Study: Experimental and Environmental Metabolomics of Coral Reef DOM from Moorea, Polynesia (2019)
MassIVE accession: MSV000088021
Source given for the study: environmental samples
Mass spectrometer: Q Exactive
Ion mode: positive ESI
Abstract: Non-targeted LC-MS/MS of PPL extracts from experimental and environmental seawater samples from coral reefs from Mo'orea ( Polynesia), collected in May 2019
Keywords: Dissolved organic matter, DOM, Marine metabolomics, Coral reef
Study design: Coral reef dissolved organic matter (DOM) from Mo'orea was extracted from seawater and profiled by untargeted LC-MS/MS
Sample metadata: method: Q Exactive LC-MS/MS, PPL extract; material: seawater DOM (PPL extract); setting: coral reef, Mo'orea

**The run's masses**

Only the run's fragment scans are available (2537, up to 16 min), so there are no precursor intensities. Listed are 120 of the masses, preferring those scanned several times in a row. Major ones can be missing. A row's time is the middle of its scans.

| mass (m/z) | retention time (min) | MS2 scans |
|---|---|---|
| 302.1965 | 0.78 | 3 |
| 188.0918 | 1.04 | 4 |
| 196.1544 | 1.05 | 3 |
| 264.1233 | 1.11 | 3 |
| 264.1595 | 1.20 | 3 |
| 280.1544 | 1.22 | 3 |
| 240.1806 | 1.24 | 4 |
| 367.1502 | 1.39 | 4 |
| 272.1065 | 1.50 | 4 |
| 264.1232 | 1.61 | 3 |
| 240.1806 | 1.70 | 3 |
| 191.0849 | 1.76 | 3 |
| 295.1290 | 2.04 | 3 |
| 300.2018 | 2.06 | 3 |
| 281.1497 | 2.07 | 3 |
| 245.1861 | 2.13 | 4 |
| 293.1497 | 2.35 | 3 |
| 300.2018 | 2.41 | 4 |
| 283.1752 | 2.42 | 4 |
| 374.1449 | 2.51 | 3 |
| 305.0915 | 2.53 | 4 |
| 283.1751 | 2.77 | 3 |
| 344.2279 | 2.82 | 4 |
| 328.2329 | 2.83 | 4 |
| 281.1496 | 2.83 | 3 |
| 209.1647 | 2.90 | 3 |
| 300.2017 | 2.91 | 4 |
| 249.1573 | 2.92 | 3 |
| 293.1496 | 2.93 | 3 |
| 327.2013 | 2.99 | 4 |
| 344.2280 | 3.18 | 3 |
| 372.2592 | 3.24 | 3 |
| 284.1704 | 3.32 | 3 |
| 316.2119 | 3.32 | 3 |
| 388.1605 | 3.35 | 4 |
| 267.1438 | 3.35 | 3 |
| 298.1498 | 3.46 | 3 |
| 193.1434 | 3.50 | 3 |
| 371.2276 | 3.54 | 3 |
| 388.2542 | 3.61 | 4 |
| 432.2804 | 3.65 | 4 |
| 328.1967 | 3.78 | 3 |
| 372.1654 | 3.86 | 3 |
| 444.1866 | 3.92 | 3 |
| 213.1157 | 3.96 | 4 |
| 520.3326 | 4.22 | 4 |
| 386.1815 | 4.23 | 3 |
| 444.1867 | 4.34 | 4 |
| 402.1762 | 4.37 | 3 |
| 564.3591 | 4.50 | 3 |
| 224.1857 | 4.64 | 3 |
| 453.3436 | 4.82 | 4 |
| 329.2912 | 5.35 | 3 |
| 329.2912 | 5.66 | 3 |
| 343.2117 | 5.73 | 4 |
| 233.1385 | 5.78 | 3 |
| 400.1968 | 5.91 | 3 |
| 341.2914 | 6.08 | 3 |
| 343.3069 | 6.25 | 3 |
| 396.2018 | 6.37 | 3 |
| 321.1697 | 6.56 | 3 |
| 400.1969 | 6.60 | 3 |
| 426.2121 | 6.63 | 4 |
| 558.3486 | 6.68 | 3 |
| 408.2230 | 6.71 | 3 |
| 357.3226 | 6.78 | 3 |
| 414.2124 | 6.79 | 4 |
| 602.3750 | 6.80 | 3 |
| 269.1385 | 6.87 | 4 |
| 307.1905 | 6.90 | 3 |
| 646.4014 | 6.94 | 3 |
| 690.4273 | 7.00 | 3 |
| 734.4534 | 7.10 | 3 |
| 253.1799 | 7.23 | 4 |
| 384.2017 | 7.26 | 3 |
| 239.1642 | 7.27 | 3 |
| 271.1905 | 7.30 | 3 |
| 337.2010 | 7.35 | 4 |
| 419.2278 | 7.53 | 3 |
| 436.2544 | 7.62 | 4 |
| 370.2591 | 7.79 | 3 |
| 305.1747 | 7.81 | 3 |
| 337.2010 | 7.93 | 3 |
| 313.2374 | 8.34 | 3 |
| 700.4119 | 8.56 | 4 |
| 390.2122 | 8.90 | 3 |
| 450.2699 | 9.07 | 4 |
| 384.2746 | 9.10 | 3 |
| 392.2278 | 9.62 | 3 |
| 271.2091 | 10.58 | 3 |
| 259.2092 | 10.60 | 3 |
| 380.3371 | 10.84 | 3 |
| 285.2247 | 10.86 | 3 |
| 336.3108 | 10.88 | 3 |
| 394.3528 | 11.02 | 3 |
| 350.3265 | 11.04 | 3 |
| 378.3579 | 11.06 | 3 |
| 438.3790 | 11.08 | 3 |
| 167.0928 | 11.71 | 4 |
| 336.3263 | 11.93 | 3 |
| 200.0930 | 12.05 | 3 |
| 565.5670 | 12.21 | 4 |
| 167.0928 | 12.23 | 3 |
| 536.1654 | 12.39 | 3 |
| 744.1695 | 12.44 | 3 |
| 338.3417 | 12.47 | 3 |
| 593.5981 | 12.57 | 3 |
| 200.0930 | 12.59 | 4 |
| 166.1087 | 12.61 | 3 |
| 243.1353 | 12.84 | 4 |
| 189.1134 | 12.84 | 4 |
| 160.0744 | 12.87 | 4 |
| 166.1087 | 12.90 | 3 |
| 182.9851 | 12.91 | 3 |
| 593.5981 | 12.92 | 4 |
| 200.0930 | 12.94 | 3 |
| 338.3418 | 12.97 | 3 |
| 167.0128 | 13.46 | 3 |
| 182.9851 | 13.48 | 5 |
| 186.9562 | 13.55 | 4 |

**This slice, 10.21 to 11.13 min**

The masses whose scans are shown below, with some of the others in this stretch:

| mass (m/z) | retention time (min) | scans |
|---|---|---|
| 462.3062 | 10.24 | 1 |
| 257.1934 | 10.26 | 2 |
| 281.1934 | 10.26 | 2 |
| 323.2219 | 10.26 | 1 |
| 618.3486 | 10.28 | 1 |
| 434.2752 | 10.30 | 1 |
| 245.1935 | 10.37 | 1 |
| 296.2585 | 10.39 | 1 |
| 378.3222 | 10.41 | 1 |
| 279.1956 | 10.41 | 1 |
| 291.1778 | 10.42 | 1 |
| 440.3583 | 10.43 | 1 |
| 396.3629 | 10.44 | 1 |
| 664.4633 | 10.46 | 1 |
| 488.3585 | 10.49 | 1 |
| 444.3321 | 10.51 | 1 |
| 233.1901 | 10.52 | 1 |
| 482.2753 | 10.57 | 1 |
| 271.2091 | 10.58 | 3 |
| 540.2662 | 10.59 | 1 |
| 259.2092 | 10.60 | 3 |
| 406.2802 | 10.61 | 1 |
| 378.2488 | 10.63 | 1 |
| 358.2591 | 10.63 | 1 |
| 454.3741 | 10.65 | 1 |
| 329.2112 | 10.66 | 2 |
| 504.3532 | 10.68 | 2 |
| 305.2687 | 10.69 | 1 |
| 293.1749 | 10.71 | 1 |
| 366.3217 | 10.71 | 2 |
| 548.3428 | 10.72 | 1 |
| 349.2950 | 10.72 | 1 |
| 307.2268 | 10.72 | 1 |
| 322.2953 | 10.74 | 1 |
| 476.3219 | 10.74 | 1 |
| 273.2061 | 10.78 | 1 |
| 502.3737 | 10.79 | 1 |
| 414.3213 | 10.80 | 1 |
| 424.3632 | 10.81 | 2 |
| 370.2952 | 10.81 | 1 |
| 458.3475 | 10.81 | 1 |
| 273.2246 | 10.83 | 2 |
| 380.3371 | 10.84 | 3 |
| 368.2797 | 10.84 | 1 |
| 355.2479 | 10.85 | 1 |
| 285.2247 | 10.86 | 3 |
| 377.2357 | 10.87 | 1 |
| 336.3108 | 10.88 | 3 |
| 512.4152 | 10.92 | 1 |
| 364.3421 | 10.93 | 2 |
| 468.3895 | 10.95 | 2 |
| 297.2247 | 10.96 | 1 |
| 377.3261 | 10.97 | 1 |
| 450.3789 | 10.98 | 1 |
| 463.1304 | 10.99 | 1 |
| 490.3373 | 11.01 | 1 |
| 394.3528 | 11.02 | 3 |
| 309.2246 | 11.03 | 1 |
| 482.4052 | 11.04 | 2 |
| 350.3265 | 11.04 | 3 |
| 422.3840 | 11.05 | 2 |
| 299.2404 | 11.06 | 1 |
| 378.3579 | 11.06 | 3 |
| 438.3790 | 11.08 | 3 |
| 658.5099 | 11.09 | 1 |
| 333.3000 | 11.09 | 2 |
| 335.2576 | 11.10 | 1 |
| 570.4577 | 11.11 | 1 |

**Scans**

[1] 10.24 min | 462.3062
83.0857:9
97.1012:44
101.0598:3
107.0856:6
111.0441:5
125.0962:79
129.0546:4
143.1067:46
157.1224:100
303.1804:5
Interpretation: Ion formula C23H44NO8+; adduct and structure open.
Fragment ions:
303.1804 = C15H27O6+ loss of C8H17NO2
157.1224 = C9H17O2+
143.1067 = C8H15O2+
125.0962 = C8H13O+
111.0441 = C6H7O2+
107.0856 = C8H11+
97.1012 = C7H13+
83.0857 = C6H11+

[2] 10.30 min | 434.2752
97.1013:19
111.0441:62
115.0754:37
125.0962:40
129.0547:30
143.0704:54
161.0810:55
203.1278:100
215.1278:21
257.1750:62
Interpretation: Likely formula C21H36O8 ([M+NH4]+, ion C21H40NO8+). Class: Fatty Acyls.
Fragment ions:
257.1750 = C14H25O4+ loss of C7H15NO4
215.1278 = C11H19O4+
203.1278 = C10H19O4+
161.0810 = C7H13O4+
143.0704 = C7H11O3+
129.0547 = C6H9O3+
125.0962 = C8H13O+
115.0754 = C6H11O2+
111.0441 = C6H7O2+
97.1013 = C7H13+

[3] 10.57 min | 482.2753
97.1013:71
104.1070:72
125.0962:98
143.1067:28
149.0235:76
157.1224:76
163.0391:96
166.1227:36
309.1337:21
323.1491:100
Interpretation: Formula candidates: C25H40NO8+ 0.88; C26H44NO3S2+ 0.09. Under C25H40NO8+: peaks explained: 323.1491 C17H23O6+, 309.1337 C16H21O6+, 166.1227 C10H16NO+, 163.0391 C9H7O3+, 157.1224 C9H17O2+, 149.0235 C8H5O3+, 143.1067 C8H15O2+, 125.0962 C8H13O+, 97.1013 C7H13+.

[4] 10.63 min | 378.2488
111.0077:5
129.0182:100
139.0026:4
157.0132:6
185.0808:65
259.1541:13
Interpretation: Level 2: Tributyl citrate | C18H32O7 | [M+NH4]+ | CCCCOC(=O)CC(O)(CC(=O)OCCCC)C(=O)OCCCC. Class: Organic acids and derivatives > Carboxylic acids and derivatives.
Fragment ions:
259.1541 = C13H23O5+ loss of C5H13NO2
185.0808 = C9H13O4+
157.0132 = C6H5O5+
129.0182 = C5H5O4+
111.0077 = C5H3O3+

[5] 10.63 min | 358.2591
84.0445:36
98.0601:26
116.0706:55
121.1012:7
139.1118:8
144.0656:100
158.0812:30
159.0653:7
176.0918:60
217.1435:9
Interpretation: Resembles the [M+H]+ spectrum of aminoadipic-acid-C12:0 (CCCCCCCCCCCC(=O)NC(CCCC(=O)O)C(=O)O, m/z 344.2431); the precursor differs by +CH2. That gives C19H35NO5 ([M+H]+). Most simply one more CH2 (methylated form or homolog), position undetermined.
Fragment ions:
176.0918 = C7H14NO4+ loss of C12H22O
159.0653 = C7H11O4+ loss of C12H25NO
158.0812 = C7H12NO3+
144.0656 = C6H10NO3+
116.0706 = C5H10NO2+
98.0601 = C5H8NO+
84.0445 = C4H6NO+

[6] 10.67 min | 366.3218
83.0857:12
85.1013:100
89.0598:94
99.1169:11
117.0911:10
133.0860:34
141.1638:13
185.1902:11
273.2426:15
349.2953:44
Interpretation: Likely formula C19H40O5 ([M+NH4]+, ion C19H44NO5+). Class: Organooxygen compounds.
Fragment ions:
349.2953 = C19H41O5+ loss of NH3
273.2426 = C16H33O3+
185.1902 = C12H25O+
141.1638 = C10H21+
117.0911 = C6H13O2+
99.1169 = C7H15+
85.1013 = C6H13+
83.0857 = C6H11+

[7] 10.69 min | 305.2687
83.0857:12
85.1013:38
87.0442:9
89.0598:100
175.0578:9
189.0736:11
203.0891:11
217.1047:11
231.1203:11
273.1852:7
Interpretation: Likely formula C17H36O4 ([M+H]+, ion C17H37O4+). Class: Organooxygen compounds.
Fragment ions:
87.0442 = C4H7O2+
85.1013 = C6H13+
83.0857 = C6H11+
Candidates for C17H36O4 [M+H]+, with the chance of each:
CCCCCCCCCCOCCOCCOCC(C)O (in silico), p=17%
CCCCCCCCCCOCCOCCOCCCO (in silico), p=3%
other, p=80%

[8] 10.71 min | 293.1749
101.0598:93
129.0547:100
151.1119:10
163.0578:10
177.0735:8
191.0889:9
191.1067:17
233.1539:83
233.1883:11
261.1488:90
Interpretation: Likely formula C17H24O4 ([M+H]+, ion C17H25O4+).
Fragment ions:
261.1488 = C16H21O3+ loss of CH4O
233.1539 = C15H21O2+ loss of C2H4O2
191.1067 = C12H15O2+ loss of C5H10O2
151.1119 = C10H15O+ loss of C7H10O3
129.0547 = C6H9O3+ loss of C11H16O
101.0598 = C5H9O2+ loss of C12H16O2
Candidates for C17H24O4 [M+H]+, with the chance of each:
COC(=O)CCCC(=O)c1cc(C(C)C)c(OC)cc1C, p=11%
methyl 5-(4-ethoxy-2,3,6-trimethylphenyl)-5-oxopentanoate, CCOc1cc(C)c(C(=O)CCCC(=O)OC)c(C)c1C, p=6%
other, p=83%

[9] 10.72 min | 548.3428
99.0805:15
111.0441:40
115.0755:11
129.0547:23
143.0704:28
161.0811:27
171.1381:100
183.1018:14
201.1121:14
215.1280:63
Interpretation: Likely formula C27H46O10 ([M+NH4]+, ion C27H50NO10+).
Fragment ions:
215.1280 = C11H19O4+
201.1121 = C10H17O4+
183.1018 = C10H15O3+
171.1381 = C10H19O2+
161.0811 = C7H13O4+
143.0704 = C7H11O3+
129.0547 = C6H9O3+
115.0755 = C6H11O2+
111.0441 = C6H7O2+
99.0805 = C6H11O+

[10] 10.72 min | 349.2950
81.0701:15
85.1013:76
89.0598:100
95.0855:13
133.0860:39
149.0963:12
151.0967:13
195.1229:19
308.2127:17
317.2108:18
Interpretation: Elutes with scan 6, and the two masses fit one molecule, C19H40O5, as [M+NH4]+ there and [M+H]+ here. [M+H]+ of C19H40O5; a weak lead is 2-[2-[2-(2-undecoxyethoxy)ethoxy]ethoxy]ethanol, CCCCCCCCCCCOCCOCCOCCOCCO or something close to it. Class: Organooxygen compounds.
Fragment ions:
195.1229 = C8H19O5+ loss of C11H22
151.0967 = C6H15O4+ loss of C13H26O
149.0963 = C10H13O+
95.0855 = C7H11+
85.1013 = C6H13+
81.0701 = C6H9+

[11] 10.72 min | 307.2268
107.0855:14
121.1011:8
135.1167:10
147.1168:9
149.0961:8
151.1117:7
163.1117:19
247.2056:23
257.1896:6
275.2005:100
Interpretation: Likely formula C19H30O3 ([M+H]+, ion C19H31O3+).
Fragment ions:
275.2005 = C18H27O2+ loss of CH4O
257.1896 = C18H25O+
247.2056 = C17H27O+ loss of C2H4O2
163.1117 = C11H15O+ loss of C8H16O2
151.1117 = C10H15O+ loss of C9H16O2
149.0961 = C10H13O+ loss of C9H18O2
147.1168 = C11H15+ loss of C8H16O3
135.1167 = C10H15+ loss of C9H16O3
121.1011 = C9H13+ loss of C10H18O3
107.0855 = C8H11+

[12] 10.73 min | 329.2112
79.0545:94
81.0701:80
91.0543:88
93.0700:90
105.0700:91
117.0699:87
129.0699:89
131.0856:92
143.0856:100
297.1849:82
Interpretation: Ion formula C21H29O3+; adduct and structure open.
Fragment ions:
297.1849 = C20H25O2+ loss of CH4O
143.0856 = C11H11+ loss of C10H18O3
131.0856 = C10H11+ loss of C11H18O3
129.0699 = C10H9+
117.0699 = C9H9+
105.0700 = C8H9+
93.0700 = C7H9+
91.0543 = C7H7+
81.0701 = C6H9+
79.0545 = C6H7+

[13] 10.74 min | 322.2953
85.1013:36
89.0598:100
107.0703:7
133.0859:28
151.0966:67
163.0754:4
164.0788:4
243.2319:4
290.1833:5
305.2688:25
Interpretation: Appears at about the same time as scan 7, and the two masses fit one molecule, C17H36O4, as [M+H]+ there and [M+NH4]+ here. [M+NH4]+ of C17H36O4; a weak lead is 2-[2-(2-undecoxyethoxy)ethoxy]ethanol, CCCCCCCCCCCOCCOCCOCCO or something close to it. Class: Organooxygen compounds.
Fragment ions:
305.2688 = C17H37O4+ loss of NH3
151.0966 = C6H15O4+ loss of C11H25N
107.0703 = C4H11O3+
85.1013 = C6H13+

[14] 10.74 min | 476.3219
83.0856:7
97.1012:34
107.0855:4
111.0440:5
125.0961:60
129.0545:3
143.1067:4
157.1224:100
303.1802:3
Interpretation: Best ion formula, uncertain: C24H46NO8+.
Fragment ions:
157.1224 = C9H17O2+
143.1067 = C8H15O2+
125.0961 = C8H13O+
111.0440 = C6H7O2+
97.1012 = C7H13+
83.0856 = C6H11+

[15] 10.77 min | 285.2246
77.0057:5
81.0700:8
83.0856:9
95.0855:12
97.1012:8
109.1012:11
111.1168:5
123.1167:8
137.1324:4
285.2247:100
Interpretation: Likely formula C17H32OS ([M+H]+, ion C17H33OS+).
Fragment ions:
285.2247 = C17H33OS+ precursor
137.1324 = C10H17+ loss of C7H16OS
123.1167 = C9H15+ loss of C8H18OS
111.1168 = C8H15+ loss of C9H18OS
109.1012 = C8H13+ loss of C9H20OS
97.1012 = C7H13+ loss of C10H20OS
95.0855 = C7H11+ loss of C10H22OS
83.0856 = C6H11+
81.0700 = C6H9+
77.0057 = C2H5OS+

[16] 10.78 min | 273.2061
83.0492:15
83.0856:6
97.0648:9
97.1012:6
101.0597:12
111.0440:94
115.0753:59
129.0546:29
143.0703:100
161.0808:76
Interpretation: Likely formula C15H28O4 ([M+H]+, ion C15H29O4+). Class: Fatty Acyls.
Fragment ions:
161.0808 = C7H13O4+ loss of C8H16
143.0703 = C7H11O3+ loss of C8H18O
129.0546 = C6H9O3+ loss of C9H20O
115.0753 = C6H11O2+ loss of C9H18O2
111.0440 = C6H7O2+
101.0597 = C5H9O2+ loss of C10H20O2
97.1012 = C7H13+ loss of C8H16O4
97.0648 = C6H9O+ loss of C9H20O3
83.0856 = C6H11+ loss of C9H18O4
83.0492 = C5H7O+ loss of C10H22O3

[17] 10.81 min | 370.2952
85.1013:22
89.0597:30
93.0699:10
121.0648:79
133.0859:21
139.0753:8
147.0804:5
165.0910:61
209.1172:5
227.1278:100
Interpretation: Likely formula C21H36O4 ([M+NH4]+, ion C21H40NO4+). Class: Phenol ethers.
Fragment ions:
227.1278 = C12H19O4+ loss of C9H21N
165.0910 = C10H13O2+
147.0804 = C10H11O+
139.0753 = C8H11O2+
121.0648 = C8H9O+
93.0699 = C7H9+
85.1013 = C6H13+
Candidates for C21H36O4 [M+NH4]+, with the chance of each:
CCCCCCC(C)(C)c1ccc(OCCOCCOCCO)cc1, p=29%
other, p=71%

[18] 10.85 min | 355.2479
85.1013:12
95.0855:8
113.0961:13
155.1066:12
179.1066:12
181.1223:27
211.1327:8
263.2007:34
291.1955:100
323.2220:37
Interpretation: Likely formula C20H34O5 ([M+H]+, ion C20H35O5+).
Fragment ions:
323.2220 = C19H31O4+ loss of CH4O
291.1955 = C18H27O3+
263.2007 = C17H27O2+ loss of C3H8O3
211.1327 = C12H19O3+ loss of C8H16O2
181.1223 = C11H17O2+ loss of C9H18O3
179.1066 = C11H15O2+ loss of C9H20O3
155.1066 = C9H15O2+
113.0961 = C7H13O+
95.0855 = C7H11+
85.1013 = C6H13+

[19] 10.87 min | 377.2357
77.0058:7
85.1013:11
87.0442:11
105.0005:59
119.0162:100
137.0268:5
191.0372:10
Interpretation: Likely formula C19H36O5S ([M+H]+, ion C19H37O5S+). Class: Carboxylic acids and derivatives.
Fragment ions:
191.0372 = C7H11O4S+ loss of C12H26O
137.0268 = C4H9O3S+
119.0162 = C4H7O2S+
105.0005 = C3H5O2S+
87.0442 = C4H7O2+
85.1013 = C6H13+
77.0058 = C2H5OS+

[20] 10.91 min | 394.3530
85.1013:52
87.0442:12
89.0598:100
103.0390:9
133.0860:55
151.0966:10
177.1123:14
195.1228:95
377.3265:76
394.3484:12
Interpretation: Likely formula C21H44O5 ([M+NH4]+, ion C21H48NO5+). Class: Organooxygen compounds.
Fragment ions:
394.3484 = C21H48NO5+ precursor
377.3265 = C21H45O5+ loss of NH3
195.1228 = C8H19O5+ loss of C13H29N
151.0966 = C6H15O4+
103.0390 = C4H7O3+
87.0442 = C4H7O2+
85.1013 = C6H13+
Candidates for C21H44O5 [M+NH4]+, with the chance of each:
2-[2-[2-(2-tridecoxyethoxy)ethoxy]ethoxy]ethanol, CCCCCCCCCCCCCOCCOCCOCCOCCO, p=39%
2-[2-[2-[2-(11-methyldodecoxy)ethoxy]ethoxy]ethoxy]ethanol, CC(C)CCCCCCCCCCOCCOCCOCCOCCO, p=11%
CCCCCCCCCC(C)CCOCCOCCOCCOCCO (in silico), p=3%
other, p=47%

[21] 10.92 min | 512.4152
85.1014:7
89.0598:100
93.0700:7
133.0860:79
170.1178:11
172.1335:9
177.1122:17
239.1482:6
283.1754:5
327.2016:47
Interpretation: Likely formula C26H54O8 ([M+NH4]+, ion C26H58NO8+). Class: Organooxygen compounds.
Fragment ions:
327.2016 = C14H31O8+ loss of C12H27N
283.1754 = C12H27O7+
239.1482 = C10H23O6+
177.1122 = C8H17O4+
172.1335 = C9H18NO2+
170.1178 = C9H16NO2+
133.0860 = C6H13O3+
93.0700 = C7H9+
89.0598 = C4H9O2+
85.1014 = C6H13+

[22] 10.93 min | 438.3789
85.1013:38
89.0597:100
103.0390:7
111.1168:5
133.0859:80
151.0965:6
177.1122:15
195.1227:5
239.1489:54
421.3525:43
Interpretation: Likely formula C23H48O6 ([M+NH4]+, ion C23H52NO6+). Class: Organooxygen compounds.
Fragment ions:
421.3525 = C23H49O6+ loss of NH3
239.1489 = C10H23O6+ loss of C13H29N
195.1227 = C8H19O5+
151.0965 = C6H15O4+
111.1168 = C8H15+
103.0390 = C4H7O3+
85.1013 = C6H13+

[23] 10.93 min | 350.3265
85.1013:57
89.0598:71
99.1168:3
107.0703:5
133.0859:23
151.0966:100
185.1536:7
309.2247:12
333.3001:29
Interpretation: [M+NH4]+ of C19H40O4; a weak lead is 2-[2-(2-tridecoxyethoxy)ethoxy]ethanol, CCCCCCCCCCCCCOCCOCCOCCO or something close to it. Class: Organooxygen compounds.
Fragment ions:
333.3001 = C19H41O4+ loss of NH3
185.1536 = C11H21O2+
151.0966 = C6H15O4+ loss of C13H29N
107.0703 = C4H11O3+
85.1013 = C6H13+

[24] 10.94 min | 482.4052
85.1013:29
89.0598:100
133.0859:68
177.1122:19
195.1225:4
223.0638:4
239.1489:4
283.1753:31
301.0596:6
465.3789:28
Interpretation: Likely formula C25H52O7 ([M+NH4]+, ion C25H56NO7+). Class: Organooxygen compounds.
Fragment ions:
465.3789 = C25H53O7+ loss of NH3
283.1753 = C12H27O7+ loss of C13H29N
239.1489 = C10H23O6+
195.1225 = C8H19O5+
85.1013 = C6H13+

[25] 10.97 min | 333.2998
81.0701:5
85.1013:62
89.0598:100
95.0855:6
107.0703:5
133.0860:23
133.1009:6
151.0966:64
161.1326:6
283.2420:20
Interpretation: Comes out with scan 23, and the two masses fit one molecule, C19H40O4, as [M+NH4]+ there and [M+H]+ here. The ion is then C19H41O4+.
Fragment ions:
161.1326 = C12H17+
151.0966 = C6H15O4+ loss of C13H26
133.1009 = C10H13+
107.0703 = C4H11O3+
95.0855 = C7H11+
85.1013 = C6H13+
81.0701 = C6H9+

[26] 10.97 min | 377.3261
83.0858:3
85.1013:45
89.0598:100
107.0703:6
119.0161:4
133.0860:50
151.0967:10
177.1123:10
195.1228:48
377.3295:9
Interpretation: Appears at about the same time as scan 20, and the two masses fit one molecule, C21H44O5, as [M+NH4]+ there and [M+H]+ here. The ion is then C21H45O5+.
Fragment ions:
377.3295 = C21H45O5+ precursor
195.1228 = C8H19O5+ loss of C13H26
151.0967 = C6H15O4+
107.0703 = C4H11O3+
85.1013 = C6H13+

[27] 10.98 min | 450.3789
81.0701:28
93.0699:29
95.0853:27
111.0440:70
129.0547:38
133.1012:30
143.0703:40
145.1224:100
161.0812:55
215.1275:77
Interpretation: Ion formula C24H52NO6+; adduct and structure open. This ion alone may not settle the call.
Fragment ions:
215.1275 = C11H19O4+
161.0812 = C7H13O4+
145.1224 = C8H17O2+
143.0703 = C7H11O3+
133.1012 = C10H13+
129.0547 = C6H9O3+
111.0440 = C6H7O2+
95.0853 = C7H11+
93.0699 = C7H9+
81.0701 = C6H9+

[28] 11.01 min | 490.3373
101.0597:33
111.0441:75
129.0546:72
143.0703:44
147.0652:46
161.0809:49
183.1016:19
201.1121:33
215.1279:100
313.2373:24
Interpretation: Likely formula C25H44O8 ([M+NH4]+, ion C25H48NO8+).
Fragment ions:
313.2373 = C18H33O4+ loss of C7H15NO4
215.1279 = C11H19O4+
201.1121 = C10H17O4+
183.1016 = C10H15O3+
161.0809 = C7H13O4+
147.0652 = C6H11O4+
143.0703 = C7H11O3+
129.0546 = C6H9O3+
111.0441 = C6H7O2+
101.0597 = C5H9O2+

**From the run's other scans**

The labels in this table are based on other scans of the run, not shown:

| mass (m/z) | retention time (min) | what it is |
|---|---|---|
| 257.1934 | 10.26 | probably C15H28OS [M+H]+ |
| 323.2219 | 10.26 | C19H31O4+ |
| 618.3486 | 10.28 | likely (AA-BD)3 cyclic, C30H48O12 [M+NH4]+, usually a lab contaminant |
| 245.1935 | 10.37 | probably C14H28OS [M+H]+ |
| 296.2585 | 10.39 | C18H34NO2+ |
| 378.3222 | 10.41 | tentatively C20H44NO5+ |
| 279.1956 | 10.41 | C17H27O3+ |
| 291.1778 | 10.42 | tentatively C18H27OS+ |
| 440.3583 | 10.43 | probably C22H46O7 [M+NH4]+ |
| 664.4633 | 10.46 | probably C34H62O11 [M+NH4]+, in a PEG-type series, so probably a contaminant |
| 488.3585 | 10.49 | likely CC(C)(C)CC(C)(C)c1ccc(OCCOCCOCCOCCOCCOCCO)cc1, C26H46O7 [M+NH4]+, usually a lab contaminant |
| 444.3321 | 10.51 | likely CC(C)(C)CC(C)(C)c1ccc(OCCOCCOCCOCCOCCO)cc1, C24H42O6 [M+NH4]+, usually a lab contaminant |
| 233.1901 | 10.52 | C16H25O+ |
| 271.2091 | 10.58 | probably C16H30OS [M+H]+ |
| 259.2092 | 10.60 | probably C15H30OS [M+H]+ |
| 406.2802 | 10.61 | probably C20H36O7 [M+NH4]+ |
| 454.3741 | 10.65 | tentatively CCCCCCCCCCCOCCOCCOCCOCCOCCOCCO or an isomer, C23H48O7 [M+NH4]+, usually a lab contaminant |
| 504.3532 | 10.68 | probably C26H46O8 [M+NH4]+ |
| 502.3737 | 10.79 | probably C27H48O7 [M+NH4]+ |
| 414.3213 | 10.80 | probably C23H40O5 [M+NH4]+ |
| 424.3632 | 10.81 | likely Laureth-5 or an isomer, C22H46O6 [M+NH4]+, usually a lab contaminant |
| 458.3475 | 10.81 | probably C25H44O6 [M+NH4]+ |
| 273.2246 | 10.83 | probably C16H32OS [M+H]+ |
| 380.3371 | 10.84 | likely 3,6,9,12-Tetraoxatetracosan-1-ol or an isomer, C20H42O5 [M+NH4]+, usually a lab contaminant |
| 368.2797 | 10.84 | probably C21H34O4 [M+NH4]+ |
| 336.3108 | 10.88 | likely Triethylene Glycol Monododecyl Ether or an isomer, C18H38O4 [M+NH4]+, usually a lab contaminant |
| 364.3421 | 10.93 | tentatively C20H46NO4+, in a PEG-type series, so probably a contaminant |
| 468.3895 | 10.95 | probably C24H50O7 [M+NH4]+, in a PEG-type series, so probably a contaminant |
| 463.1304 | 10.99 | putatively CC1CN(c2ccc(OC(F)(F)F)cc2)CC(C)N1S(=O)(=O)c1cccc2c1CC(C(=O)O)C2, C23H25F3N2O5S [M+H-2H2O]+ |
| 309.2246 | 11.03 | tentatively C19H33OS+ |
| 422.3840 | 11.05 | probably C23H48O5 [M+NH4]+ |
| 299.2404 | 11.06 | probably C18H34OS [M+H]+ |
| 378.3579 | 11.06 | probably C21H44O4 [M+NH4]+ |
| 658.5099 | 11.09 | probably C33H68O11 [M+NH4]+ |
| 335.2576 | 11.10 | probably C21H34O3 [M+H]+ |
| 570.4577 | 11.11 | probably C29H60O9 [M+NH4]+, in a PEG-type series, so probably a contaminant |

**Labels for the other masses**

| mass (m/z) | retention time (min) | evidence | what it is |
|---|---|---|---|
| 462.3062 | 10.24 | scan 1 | C23H44NO8+ |
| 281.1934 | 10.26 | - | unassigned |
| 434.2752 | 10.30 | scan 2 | probably C21H36O8 [M+NH4]+ |
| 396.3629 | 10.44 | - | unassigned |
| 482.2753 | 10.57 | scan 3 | unassigned |
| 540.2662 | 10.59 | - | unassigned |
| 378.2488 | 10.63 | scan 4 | putatively Tributyl citrate, C18H32O7 [M+NH4]+, usually a lab contaminant |
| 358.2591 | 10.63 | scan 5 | probably C19H35NO5 [M+H]+ |
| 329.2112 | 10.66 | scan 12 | C21H29O3+ |
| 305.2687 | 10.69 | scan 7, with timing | probably [M+H]+ of the molecule that gives 322.2953 (tentatively 2-[2-(2-undecoxyethoxy)ethoxy]ethanol or an isomer), usually a lab contaminant |
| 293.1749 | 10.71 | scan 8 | probably C17H24O4 [M+H]+ |
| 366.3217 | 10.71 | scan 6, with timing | probably [M+NH4]+ of the molecule that gives 349.2950 (C19H40O5), usually a lab contaminant |
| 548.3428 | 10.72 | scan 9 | probably C27H46O10 [M+NH4]+ |
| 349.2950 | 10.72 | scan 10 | tentatively 2-[2-[2-(2-undecoxyethoxy)ethoxy]ethoxy]ethanol or an isomer, C19H40O5 [M+H]+, usually a lab contaminant |
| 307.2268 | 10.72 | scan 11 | probably C19H30O3 [M+H]+ |
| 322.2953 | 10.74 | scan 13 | tentatively 2-[2-(2-undecoxyethoxy)ethoxy]ethanol or an isomer, C17H36O4 [M+NH4]+, usually a lab contaminant |
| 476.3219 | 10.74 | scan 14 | tentatively C24H46NO8+ |
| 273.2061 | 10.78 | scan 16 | probably C15H28O4 [M+H]+ |
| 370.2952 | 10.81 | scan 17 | probably C21H36O4 [M+NH4]+ |
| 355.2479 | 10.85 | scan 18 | probably C20H34O5 [M+H]+ |
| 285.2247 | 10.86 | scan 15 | probably C17H32OS [M+H]+ |
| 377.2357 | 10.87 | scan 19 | probably C19H36O5S [M+H]+ |
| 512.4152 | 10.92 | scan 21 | probably C26H54O8 [M+NH4]+, in a PEG-type series, so probably a contaminant |
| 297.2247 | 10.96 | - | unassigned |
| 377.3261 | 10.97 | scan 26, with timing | probably [M+H]+ of the molecule that gives 394.3528 (C21H44O5), in a PEG-type series, so probably a contaminant |
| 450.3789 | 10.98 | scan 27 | probably C24H52NO6+ |
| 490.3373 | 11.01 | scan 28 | probably C25H44O8 [M+NH4]+ |
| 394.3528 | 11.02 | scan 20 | probably C21H44O5 [M+NH4]+, in a PEG-type series, so probably a contaminant |
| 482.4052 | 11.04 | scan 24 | probably C25H52O7 [M+NH4]+, in a PEG-type series, so probably a contaminant |
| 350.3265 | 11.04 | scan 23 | tentatively 2-[2-(2-tridecoxyethoxy)ethoxy]ethanol or an isomer, C19H40O4 [M+NH4]+, usually a lab contaminant |
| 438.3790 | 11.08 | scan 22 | probably C23H48O6 [M+NH4]+, in a PEG-type series, so probably a contaminant |
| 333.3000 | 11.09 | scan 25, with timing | probably [M+H]+ of the molecule that gives 350.3265 (tentatively 2-[2-(2-tridecoxyethoxy)ethoxy]ethanol or an isomer), usually a lab contaminant |

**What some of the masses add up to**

- At 10.72 min, 2 masses probably come from one molecule, tentatively 2-[2-[2-(2-undecoxyethoxy)ethoxy]ethoxy]ethanol or an isomer (C19H40O5), usually a lab contaminant: 349.2950 [M+H]+ and 366.3217 [M+NH4]+.
- At 10.74 min, 2 masses probably come from one molecule, tentatively 2-[2-(2-undecoxyethoxy)ethoxy]ethanol or an isomer (C17H36O4), usually a lab contaminant: 322.2953 [M+NH4]+ and 305.2687 [M+H]+.
- At 11.02 min, 2 masses probably come from one molecule, C21H44O5, in a PEG-type series, so probably a contaminant: 394.3528 [M+NH4]+ and 377.3261 [M+H]+.
- At 11.04 min, 2 masses probably come from one molecule, tentatively 2-[2-(2-tridecoxyethoxy)ethoxy]ethanol or an isomer (C19H40O4), usually a lab contaminant: 350.3265 [M+NH4]+ and 333.3000 [M+H]+.